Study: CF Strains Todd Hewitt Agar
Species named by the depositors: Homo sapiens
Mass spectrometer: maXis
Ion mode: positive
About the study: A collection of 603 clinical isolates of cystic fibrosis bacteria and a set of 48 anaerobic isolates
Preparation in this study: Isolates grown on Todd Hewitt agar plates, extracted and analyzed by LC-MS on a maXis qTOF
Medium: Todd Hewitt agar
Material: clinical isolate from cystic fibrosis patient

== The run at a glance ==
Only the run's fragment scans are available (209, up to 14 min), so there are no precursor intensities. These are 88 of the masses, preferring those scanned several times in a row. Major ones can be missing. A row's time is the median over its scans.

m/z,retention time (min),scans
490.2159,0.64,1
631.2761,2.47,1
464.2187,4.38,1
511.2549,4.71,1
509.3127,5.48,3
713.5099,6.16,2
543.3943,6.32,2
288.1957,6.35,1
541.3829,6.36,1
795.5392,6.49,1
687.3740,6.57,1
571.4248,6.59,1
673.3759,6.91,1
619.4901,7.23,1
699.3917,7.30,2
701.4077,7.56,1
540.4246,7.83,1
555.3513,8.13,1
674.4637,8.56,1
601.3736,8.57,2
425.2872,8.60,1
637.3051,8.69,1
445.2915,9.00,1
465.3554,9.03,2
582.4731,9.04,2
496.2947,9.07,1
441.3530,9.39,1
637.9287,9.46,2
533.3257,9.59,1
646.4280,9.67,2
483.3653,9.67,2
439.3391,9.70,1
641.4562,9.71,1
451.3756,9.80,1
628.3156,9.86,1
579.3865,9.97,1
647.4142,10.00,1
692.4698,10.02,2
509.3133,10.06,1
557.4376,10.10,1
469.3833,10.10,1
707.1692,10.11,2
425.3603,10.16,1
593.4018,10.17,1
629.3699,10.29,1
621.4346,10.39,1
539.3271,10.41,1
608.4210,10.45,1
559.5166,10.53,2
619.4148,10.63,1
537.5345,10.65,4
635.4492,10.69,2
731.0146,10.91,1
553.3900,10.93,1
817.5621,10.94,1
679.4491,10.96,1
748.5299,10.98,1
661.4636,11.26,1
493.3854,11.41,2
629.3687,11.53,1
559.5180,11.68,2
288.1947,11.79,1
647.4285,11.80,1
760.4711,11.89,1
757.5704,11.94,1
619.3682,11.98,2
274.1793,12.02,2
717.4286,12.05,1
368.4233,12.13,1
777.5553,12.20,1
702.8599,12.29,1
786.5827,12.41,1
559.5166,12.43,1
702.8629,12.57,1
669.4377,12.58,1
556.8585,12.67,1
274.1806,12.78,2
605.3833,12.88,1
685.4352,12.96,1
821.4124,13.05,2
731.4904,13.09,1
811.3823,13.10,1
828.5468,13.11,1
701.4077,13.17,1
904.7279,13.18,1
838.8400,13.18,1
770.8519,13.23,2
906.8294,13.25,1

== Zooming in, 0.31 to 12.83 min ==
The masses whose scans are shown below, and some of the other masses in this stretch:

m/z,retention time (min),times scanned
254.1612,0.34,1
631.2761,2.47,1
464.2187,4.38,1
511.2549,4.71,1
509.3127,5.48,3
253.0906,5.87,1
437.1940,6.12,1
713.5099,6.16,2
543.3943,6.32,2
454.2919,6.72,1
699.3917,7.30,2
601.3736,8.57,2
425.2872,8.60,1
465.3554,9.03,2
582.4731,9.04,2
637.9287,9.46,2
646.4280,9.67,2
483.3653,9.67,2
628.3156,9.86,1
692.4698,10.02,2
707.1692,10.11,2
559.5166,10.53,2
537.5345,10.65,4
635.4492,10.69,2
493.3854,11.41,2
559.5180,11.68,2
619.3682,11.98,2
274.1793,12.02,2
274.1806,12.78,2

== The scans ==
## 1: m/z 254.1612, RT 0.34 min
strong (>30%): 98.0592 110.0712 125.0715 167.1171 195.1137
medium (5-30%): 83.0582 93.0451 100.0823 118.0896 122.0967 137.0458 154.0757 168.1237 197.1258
Likely formula C11H19N5O2 ([M+H]+, ion C11H20N5O2+).
Structure candidates for C11H19N5O2 [M+H]+, most likely first: 38% Verpacamide A, NC(N)=NCCCC1NC(=O)C2CCCN2C1=O; 62% something else
Peak formulas, by exact mass: m/z 93.0451 C5H5N2+; m/z 98.0592 C5H8NO+; m/z 110.0712 C5H8N3+; m/z 122.0967 C8H12N+; m/z 125.0715 C6H9N2O+; m/z 137.0458 C5H5N4O+; m/z 167.1171 C9H15N2O+ loss of C2H5N3O; m/z 168.1237 C7H14N5+ loss of C4H6O2; m/z 195.1137 C10H15N2O2+ loss of CH5N3

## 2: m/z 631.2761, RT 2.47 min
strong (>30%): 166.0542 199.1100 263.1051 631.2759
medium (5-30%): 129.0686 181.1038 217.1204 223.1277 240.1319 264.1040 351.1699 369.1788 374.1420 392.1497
Likely formula C26H42N6O10S ([M+H]+, ion C26H43N6O10S+). Class: Polypeptides. This scan alone may not settle the call.
Structure candidates for C26H42N6O10S [M+H]+, most likely first: 19% CS(=O)CCC(NC(=O)C1CCCN1C(=O)C(CCC(=O)O)NC(=O)C(CCCCN)NC(=O)C1CCC(=O)N1)C(=O)O (in silico); 81% something else
Peak formulas, by exact mass: m/z 129.0686 C10H9+; m/z 199.1100 C14H15O+; m/z 264.1040 C14H18NO2S+; m/z 631.2759 C26H43N6O10S+ (precursor)

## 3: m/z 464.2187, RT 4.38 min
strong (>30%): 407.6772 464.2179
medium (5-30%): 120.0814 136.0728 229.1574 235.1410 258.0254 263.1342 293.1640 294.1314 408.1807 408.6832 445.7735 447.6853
Small ions: 120.0814 C8H10N+. Often a marker: 120.0814 (phenylalanine immonium); isomers are possible.

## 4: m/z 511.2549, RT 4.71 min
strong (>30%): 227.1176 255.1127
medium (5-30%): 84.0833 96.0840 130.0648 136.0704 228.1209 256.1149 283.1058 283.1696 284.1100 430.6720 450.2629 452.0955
Likely formula C27H34N4O6 ([M+H]+, ion C27H35N4O6+). This scan alone may not settle the call.
Peak formulas, by exact mass: m/z 130.0648 C9H8N+; m/z 136.0704 C3H10N3O3+; m/z 227.1176 C14H15N2O+; m/z 255.1127 C15H15N2O2+; m/z 283.1058 C16H15N2O3+; m/z 283.1696 C19H23O2+

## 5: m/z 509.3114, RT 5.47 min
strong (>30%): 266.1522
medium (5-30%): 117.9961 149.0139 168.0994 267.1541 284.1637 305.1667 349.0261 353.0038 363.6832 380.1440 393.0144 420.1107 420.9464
Tentative composition C32H42N2NaO2+. This scan alone may not settle the call.
Peak formulas, by exact mass: m/z 168.0994 C7H15NNaO2+; m/z 284.1637 C18H22NO2+

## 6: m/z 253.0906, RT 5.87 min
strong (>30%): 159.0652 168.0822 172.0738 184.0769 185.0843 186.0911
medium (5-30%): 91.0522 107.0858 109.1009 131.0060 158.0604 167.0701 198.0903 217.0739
Small ions: 109.1009 C8H13+, 107.0858 C8H11+.

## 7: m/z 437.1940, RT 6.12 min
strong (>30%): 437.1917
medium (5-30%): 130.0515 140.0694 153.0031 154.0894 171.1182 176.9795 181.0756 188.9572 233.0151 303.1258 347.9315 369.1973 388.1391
Composition C24H30NaO6+; not identified further. Another ion of the same compound would help confirm this.

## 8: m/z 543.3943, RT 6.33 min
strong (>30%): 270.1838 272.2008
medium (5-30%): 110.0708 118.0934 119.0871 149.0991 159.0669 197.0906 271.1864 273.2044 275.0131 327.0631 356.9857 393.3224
Tentative composition C36H51N2O2+. This scan alone may not settle the call.
Peak formulas, by exact mass: m/z 270.1838 C18H24NO+; m/z 272.2008 C18H26NO+; m/z 393.3224 C27H41N2+

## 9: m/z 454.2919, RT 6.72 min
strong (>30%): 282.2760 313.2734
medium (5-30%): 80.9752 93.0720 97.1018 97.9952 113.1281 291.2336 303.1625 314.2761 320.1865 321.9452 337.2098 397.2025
Lipid: LPE 16:0 (C21H44NO7P, [M+H]+).
Peak formulas, by exact mass: m/z 97.1018 C7H13+; m/z 282.2760 C18H36NO+; m/z 313.2734 C19H37O3+

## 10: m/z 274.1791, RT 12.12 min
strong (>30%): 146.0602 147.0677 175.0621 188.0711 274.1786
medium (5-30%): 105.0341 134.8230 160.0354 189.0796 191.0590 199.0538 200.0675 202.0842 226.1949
Likely formula C17H23NO2 ([M+H]+, ion C17H24NO2+).
Peak formulas, by exact mass: m/z 105.0341 C7H5O+; m/z 146.0602 C9H8NO+; m/z 188.0711 C11H10NO2+ loss of C6H14; m/z 202.0842 C12H12NO2+ loss of C5H12; m/z 274.1786 C17H24NO2+ (precursor)

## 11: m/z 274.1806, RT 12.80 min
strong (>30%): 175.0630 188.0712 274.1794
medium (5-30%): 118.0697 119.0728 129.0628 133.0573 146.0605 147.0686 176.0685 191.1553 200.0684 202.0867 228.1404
Likely formula C17H23NO2 ([M+H]+, ion C17H24NO2+).
Peak formulas, by exact mass: m/z 146.0605 C9H8NO+; m/z 188.0712 C11H10NO2+ loss of C6H14; m/z 202.0867 C12H12NO2+ loss of C5H12; m/z 274.1794 C17H24NO2+ (precursor)

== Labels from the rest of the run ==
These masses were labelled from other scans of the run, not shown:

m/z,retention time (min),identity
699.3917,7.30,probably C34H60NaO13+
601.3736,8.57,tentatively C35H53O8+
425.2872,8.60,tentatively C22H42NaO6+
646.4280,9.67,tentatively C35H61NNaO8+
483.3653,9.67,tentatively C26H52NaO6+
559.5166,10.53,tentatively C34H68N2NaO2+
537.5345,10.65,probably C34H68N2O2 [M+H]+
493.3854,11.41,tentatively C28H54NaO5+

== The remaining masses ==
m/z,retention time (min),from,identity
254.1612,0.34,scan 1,probably C11H19N5O2 [M+H]+
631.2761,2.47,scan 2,probably C26H42N6O10S [M+H]+
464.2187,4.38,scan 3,no label
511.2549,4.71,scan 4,probably C27H34N4O6 [M+H]+
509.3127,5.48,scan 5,tentatively C32H42N2NaO2+
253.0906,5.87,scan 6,no label
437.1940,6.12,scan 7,probably C24H30NaO6+
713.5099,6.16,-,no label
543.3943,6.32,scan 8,tentatively C36H51N2O2+
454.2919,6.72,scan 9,"LPE 16:0, C21H44NO7P [M+H]+"
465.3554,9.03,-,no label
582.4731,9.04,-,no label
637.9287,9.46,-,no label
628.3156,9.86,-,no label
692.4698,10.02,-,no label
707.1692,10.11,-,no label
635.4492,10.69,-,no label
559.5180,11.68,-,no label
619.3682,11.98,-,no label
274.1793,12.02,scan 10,probably C17H23NO2 [M+H]+
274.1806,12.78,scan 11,probably C17H23NO2 [M+H]+